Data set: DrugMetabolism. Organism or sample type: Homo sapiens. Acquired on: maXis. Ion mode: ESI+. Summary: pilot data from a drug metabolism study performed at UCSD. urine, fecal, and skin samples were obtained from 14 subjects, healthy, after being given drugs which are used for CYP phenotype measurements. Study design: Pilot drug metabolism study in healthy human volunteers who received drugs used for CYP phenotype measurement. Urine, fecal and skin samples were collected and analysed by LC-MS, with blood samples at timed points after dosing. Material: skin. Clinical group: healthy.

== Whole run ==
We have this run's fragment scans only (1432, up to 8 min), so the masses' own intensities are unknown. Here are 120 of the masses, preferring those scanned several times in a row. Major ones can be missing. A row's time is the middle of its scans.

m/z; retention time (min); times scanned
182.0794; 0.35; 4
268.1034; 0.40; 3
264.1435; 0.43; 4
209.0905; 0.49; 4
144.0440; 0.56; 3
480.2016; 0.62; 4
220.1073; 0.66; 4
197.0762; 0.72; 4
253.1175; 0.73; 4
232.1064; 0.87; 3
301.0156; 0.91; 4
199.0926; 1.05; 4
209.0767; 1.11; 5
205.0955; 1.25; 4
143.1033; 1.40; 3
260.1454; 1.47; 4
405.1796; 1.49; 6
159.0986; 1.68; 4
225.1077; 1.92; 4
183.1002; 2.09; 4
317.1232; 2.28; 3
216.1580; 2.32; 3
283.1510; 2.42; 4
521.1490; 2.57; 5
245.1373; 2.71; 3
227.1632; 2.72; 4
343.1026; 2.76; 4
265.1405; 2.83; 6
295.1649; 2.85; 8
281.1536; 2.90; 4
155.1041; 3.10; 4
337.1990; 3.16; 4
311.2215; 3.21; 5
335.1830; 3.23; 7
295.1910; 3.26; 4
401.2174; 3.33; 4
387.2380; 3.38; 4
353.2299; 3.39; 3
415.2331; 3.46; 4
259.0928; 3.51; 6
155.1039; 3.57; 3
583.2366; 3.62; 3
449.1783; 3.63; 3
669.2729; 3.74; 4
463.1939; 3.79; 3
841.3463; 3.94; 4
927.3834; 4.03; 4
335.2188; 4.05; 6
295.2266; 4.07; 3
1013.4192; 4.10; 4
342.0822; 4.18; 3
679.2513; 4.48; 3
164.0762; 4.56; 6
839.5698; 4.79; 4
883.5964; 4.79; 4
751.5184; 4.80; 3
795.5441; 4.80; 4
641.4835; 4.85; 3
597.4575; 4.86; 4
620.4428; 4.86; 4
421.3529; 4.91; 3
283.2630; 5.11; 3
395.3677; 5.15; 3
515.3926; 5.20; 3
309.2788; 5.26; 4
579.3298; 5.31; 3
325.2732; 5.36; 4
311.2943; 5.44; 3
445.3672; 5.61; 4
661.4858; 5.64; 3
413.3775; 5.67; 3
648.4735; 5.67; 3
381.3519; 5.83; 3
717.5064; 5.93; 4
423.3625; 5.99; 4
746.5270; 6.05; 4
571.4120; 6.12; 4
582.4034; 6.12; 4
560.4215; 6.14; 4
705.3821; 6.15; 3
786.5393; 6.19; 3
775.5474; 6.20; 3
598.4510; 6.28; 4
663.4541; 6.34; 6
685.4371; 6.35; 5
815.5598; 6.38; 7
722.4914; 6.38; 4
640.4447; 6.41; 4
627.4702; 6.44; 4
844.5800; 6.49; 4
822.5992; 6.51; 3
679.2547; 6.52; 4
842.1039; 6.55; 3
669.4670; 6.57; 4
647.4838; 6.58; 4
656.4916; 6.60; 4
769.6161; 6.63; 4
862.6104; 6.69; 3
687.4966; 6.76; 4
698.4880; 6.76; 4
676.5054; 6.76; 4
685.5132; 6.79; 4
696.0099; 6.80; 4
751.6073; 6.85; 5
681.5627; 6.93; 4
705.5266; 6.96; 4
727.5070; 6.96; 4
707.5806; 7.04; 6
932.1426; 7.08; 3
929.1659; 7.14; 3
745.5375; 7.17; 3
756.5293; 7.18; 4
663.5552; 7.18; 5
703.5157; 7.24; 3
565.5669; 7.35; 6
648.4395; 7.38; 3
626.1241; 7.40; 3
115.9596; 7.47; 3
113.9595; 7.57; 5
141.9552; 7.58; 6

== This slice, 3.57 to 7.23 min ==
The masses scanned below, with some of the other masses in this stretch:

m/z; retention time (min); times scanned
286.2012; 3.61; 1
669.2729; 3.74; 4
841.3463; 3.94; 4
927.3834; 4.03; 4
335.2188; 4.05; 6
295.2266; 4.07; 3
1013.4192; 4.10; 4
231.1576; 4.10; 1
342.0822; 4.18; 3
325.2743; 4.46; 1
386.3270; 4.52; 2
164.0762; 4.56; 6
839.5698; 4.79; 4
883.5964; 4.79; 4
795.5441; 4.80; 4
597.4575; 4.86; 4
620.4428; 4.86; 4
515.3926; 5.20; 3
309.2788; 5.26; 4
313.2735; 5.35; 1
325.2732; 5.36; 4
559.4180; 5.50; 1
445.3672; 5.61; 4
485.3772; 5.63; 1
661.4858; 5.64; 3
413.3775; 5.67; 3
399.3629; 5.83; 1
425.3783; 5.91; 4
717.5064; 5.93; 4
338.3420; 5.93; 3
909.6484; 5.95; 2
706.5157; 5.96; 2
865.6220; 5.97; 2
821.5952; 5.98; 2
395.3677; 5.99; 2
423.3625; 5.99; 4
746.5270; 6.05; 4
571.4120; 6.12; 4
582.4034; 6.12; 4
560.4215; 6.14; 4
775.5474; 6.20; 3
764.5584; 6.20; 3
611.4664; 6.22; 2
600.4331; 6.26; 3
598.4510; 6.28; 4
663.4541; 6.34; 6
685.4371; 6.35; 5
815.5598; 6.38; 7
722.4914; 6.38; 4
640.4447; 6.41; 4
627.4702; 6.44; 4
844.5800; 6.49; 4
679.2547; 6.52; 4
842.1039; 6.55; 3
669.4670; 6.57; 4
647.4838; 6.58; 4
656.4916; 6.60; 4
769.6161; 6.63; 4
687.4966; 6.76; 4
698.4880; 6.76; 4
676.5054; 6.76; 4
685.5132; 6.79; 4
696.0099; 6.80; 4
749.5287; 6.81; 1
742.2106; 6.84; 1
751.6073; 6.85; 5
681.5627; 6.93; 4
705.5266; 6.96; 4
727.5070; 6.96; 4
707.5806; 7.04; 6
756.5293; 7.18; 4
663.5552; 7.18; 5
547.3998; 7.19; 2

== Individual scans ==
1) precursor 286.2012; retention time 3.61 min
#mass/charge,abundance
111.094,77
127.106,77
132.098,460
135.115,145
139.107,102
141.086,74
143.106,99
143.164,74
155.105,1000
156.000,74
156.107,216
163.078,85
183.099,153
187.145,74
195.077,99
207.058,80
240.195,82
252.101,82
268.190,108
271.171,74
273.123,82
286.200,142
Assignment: Losses from the precursor: H2O to 268.190. Ion formula probably C15H28NO4+.

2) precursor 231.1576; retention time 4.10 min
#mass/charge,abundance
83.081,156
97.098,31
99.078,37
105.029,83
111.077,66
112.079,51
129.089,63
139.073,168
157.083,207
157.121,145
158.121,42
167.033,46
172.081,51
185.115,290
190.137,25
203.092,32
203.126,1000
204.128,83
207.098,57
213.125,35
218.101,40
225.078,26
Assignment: Assigned product ions: 203.126 C10H19O4+, 185.115 C10H17O3+. Likely formula C12H22O4 ([M+H]+, ion C12H23O4+).
Chance of each structure for C12H22O4 [M+H]+: Diethyl suberate, CCOC(=O)CCCCCCC(=O)OCC (0.39); 10-ethoxy-10-oxodecanoic acid, CCOC(=O)CCCCCCCCC(=O)O (0.04); diethyl 2-pentylpropanedioate, CCCCCC(C(=O)OCC)C(=O)OCC (0.03); other (0.54)

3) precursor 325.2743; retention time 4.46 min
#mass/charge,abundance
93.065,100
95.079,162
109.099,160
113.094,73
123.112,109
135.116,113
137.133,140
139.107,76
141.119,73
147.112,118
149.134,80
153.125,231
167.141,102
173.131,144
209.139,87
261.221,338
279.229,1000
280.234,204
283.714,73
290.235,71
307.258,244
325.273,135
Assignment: Peaks explained: 279.229 C18H31O2+, 261.221 C18H29O+, 173.131 C13H17+, 153.125 C10H17O+. Ion formula C20H37O3+; adduct and structure open.

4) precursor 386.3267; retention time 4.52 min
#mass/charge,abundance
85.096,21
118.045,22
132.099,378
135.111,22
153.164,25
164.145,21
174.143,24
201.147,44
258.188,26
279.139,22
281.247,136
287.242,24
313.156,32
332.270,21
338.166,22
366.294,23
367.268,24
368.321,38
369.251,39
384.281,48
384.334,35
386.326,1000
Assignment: Ion formula probably C22H44NO4+.

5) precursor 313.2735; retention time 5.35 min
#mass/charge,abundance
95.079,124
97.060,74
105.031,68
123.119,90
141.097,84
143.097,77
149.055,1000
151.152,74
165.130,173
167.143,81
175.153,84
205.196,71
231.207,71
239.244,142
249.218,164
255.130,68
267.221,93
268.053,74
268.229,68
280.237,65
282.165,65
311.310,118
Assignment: Ion formula probably C19H37O3+. Much of the strong signal is not assigned to this ion.

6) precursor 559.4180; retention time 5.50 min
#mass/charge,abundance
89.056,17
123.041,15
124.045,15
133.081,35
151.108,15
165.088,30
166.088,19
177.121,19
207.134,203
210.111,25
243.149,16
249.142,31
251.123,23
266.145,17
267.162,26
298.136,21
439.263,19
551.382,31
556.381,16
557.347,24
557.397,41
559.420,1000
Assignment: Likely formula C29H60O8 ([M+Na]+, ion C29H60NaO8+). This ion alone may not settle the call.

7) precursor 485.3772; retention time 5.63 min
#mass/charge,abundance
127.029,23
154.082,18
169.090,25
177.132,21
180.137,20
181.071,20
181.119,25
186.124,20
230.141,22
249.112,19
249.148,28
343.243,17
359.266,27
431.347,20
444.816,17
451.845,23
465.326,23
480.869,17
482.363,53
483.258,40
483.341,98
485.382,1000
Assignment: Losses from the precursor: 3 H2O to 431.347.

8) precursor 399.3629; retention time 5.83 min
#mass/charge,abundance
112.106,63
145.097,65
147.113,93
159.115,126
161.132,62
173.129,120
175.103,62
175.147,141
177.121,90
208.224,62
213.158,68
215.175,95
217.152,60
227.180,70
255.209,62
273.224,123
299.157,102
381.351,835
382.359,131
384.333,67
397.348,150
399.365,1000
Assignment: Ion formula C28H47O+; adduct and structure open.
Chance of each structure for C28H46O [M+H]+: Dihydrotachysterol, CC1CCC(O)CC1=CC=C1CCCC2(C)C1CCC2C(C)C=CC(C)C(C)C (0.11); ergosta-5,7-dien-3betabeta-ol, CC(C)C(C)CCC(C)C1CCC2C3=CC=C4CC(O)CCC4(C)C3CCC21C (0.07); 19-methyl-9,10-seco-5,7,10(19)-cholestatrien-3-ol, CC=C1CCC(O)CC1=CC=C1CCCC2(C)C1CCC2C(C)CCCC(C)C (0.05); Brassicasterol, CC(C)C(C)C=CC(C)C1CCC2C3CC=C4CC(O)CCC4(C)C3CCC12C (0.04); other (0.73)

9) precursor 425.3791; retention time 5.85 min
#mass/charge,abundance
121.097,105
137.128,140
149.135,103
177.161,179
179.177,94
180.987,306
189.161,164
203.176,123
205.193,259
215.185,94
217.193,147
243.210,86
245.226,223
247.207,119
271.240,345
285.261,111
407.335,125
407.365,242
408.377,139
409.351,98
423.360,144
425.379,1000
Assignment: Losses from the precursor: H2O to 407.365. Fragments: 271.240 C20H31+, 205.193 C15H25+. Ion formula C30H49O+; adduct and structure open.

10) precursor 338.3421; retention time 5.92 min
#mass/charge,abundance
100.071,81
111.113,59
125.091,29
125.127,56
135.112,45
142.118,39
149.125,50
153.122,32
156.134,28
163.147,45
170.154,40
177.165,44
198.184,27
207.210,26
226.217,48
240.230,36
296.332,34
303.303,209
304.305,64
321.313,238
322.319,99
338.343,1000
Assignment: Losses from the precursor: NH3 to 321.313, H2O + NH3 to 303.303, C2H2O to 296.332. Probably FA 22:1 amide, C22H43NO, as [M+H]+.

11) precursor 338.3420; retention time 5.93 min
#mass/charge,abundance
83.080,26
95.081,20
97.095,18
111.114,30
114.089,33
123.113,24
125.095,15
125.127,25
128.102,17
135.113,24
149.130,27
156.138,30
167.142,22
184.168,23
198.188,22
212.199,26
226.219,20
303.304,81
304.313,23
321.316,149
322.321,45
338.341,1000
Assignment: Losses from the precursor: NH3 to 321.316, H2O + NH3 to 303.304. Likely formula C22H43NO ([M+H]+, ion C22H44NO+). This scan alone may not settle the call.

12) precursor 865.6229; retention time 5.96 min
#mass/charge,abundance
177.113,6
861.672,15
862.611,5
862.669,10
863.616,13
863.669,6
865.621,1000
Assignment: Ion formula probably C44H90NaO14+. This ion alone may not settle the call.

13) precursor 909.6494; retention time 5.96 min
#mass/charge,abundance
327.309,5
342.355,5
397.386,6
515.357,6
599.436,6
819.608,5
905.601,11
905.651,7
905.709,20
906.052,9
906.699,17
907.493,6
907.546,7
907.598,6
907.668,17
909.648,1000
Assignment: Ion formula probably C46H94NaO15+. This ion alone may not settle the call.

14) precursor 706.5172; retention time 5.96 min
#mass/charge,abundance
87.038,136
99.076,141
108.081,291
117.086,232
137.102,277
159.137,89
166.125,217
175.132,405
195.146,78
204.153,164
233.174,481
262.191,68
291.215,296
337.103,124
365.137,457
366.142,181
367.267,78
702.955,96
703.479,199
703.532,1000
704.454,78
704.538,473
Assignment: Ion formula probably C41H73NO6P+. This ion alone may not settle the call.

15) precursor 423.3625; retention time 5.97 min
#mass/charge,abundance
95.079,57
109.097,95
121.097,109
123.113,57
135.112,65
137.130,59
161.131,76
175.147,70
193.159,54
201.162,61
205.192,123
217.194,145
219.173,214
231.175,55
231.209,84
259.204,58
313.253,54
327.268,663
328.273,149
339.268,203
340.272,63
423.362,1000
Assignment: Assigned product ions: 327.268 C23H35O+, 219.173 C15H23O+. Likely formula C30H46O ([M+H]+, ion C30H47O+).

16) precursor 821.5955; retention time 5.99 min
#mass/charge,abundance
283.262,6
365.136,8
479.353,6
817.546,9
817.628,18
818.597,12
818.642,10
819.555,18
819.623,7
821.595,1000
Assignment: Ion formula probably C42H86NaO13+. This ion alone may not settle the call.

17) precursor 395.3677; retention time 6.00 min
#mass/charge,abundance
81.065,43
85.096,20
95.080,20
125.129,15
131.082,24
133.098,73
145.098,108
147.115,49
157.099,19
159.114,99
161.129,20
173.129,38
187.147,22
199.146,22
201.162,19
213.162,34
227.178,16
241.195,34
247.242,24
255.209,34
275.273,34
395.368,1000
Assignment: Ion formula probably C29H47+. This scan alone may not settle the call.

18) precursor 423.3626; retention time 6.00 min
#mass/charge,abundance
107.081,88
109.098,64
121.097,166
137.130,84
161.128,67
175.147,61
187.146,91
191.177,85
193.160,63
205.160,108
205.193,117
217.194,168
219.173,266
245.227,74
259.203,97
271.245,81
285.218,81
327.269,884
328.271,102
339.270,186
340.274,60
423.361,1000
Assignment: Likely formula C30H46O ([M+H]+, ion C30H47O+).

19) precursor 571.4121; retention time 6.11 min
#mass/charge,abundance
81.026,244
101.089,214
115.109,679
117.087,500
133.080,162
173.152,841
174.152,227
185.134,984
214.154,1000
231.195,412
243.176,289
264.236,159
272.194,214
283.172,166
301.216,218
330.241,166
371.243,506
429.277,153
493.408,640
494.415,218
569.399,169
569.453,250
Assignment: No confident match or formula.

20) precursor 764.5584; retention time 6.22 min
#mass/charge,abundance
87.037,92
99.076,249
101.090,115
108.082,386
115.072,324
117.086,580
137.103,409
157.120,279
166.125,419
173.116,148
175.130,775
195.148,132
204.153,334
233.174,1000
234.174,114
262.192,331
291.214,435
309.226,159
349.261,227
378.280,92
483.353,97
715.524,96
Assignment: Probably HexCer 36:2;O3, C42H79NO9, as [M+Na]+. This ion alone may not settle the call.

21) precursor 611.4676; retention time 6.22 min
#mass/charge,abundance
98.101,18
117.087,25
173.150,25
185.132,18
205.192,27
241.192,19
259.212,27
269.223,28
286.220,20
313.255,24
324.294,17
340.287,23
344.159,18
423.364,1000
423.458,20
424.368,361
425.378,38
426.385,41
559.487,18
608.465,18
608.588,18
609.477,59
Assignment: Likely formula C39H62O5 ([M+H]+, ion C39H63O5+). This scan alone may not settle the call.

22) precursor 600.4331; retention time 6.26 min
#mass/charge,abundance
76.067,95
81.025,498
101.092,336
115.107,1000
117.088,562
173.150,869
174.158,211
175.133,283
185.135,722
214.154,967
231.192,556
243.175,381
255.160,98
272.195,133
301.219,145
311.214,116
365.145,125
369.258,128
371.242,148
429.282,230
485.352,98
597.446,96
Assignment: Low-mass fragments fit 174.158 C8H20N3O+.

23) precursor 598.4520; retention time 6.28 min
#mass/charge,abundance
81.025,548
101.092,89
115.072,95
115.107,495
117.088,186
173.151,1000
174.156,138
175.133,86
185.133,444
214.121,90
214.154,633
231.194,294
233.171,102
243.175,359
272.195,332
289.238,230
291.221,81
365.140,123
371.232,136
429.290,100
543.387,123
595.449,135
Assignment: Ion formula probably C30H64NO10+. This scan alone may not settle the call. Much of the strong signal is not assigned to this ion.

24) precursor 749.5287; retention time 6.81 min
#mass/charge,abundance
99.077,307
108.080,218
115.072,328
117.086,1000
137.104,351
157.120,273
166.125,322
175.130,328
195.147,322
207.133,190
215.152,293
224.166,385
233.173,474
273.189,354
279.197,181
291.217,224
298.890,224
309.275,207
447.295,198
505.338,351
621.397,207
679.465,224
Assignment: Ion formula probably C42H78KO8+. This ion alone may not settle the call. Much of the strong signal is not assigned to this ion.

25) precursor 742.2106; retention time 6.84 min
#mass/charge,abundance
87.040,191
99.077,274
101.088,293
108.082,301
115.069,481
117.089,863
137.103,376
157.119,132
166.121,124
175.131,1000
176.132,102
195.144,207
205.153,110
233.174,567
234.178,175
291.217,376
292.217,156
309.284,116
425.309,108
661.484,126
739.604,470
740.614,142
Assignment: Low-mass fragments fit 108.082 C7H10N+.

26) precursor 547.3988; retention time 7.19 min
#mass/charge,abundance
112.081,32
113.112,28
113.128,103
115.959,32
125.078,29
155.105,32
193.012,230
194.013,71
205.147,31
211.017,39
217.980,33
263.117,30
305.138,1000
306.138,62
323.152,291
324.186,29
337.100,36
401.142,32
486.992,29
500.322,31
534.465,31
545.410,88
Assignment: Likely formula C33H54O6 ([M+H]+, ion C33H55O6+). Class: Benzene and substituted derivatives.
Chance of each structure for C33H54O6 [M+H]+: Tris(2-ethylhexyl)trimellitate, CCCCC(CC)COC(=O)c1ccc(C(=O)OCC(CC)CCCC)c(C(=O)OCC(CC)CCCC)c1 (0.22); trioctyl benzene-1,2,4-tricarboxylate, CCCCCCCCOC(=O)c1ccc(C(=O)OCCCCCCCC)c(C(=O)OCCCCCCCC)c1 (0.12); tris(2-methylheptyl) benzene-1,2,4-tricarboxylate, CCCCCC(C)COC(=O)c1ccc(C(=O)OCC(C)CCCCC)c(C(=O)OCC(C)CCCCC)c1 (0.12); other (0.54)

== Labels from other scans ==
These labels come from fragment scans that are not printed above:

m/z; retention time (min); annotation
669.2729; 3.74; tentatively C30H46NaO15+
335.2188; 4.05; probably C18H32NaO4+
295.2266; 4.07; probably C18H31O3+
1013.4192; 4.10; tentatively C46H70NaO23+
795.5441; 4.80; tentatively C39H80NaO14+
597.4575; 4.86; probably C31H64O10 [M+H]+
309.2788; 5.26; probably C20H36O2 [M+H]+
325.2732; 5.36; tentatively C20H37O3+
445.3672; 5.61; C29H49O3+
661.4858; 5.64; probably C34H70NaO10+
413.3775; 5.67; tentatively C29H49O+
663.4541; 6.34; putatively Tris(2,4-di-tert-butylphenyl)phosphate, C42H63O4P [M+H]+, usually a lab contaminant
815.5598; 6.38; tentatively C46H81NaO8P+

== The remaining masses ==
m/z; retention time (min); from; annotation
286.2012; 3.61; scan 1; tentatively C15H28NO4+
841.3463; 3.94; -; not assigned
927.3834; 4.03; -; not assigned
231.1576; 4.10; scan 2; probably C12H22O4 [M+H]+
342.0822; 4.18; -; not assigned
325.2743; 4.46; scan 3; C20H37O3+
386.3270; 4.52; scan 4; tentatively C22H44NO4+
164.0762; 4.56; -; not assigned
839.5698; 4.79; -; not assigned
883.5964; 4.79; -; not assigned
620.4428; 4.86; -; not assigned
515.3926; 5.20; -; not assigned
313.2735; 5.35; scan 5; tentatively C19H37O3+ (the spectrum may be mixed)
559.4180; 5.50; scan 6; probably C29H60O8 [M+Na]+
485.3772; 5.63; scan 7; not assigned
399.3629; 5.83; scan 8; C28H47O+
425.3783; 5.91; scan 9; probably C30H49O+
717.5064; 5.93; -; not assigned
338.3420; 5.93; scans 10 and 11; likely FA 22:1 amide, C22H43NO [M+H]+, usually a lab contaminant
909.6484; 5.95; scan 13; tentatively C46H94NaO15+
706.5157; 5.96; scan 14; tentatively C41H73NO6P+
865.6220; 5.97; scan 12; tentatively C44H90NaO14+
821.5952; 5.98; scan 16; tentatively C42H86NaO13+
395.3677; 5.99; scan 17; tentatively C29H47+
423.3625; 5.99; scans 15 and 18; probably C30H46O [M+H]+
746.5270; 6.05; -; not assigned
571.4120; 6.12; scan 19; not assigned
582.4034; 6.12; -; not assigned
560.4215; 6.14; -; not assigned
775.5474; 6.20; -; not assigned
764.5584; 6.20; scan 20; likely HexCer 36:2;O3, C42H79NO9 [M+Na]+
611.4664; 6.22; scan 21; probably C39H62O5 [M+H]+
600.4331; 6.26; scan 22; not assigned
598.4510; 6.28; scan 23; tentatively C30H64NO10+ (the spectrum may be mixed)
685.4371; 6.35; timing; probably [M+Na]+ of the molecule that gives 663.4541 (putatively Tris(2,4-di-tert-butylphenyl)phosphate), usually a lab contaminant
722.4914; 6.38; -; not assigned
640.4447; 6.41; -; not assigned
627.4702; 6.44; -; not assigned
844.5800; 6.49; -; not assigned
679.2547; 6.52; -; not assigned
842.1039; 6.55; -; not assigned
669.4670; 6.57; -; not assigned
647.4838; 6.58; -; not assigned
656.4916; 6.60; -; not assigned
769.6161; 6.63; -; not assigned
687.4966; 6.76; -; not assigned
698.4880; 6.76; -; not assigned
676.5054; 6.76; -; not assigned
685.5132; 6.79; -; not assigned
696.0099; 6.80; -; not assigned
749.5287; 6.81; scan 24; tentatively C42H78KO8+ (the spectrum may be mixed)
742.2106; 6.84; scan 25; not assigned
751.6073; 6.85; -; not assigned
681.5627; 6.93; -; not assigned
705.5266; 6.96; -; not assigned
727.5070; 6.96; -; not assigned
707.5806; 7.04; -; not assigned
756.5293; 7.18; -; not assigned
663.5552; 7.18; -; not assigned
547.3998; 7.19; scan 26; probably C33H54O6 [M+H]+

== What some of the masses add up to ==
- At 6.34 min, 2 masses probably come from one molecule, putatively Tris(2,4-di-tert-butylphenyl)phosphate (C42H63O4P), usually a lab contaminant: 663.4541 [M+H]+ and 685.4371 [M+Na]+.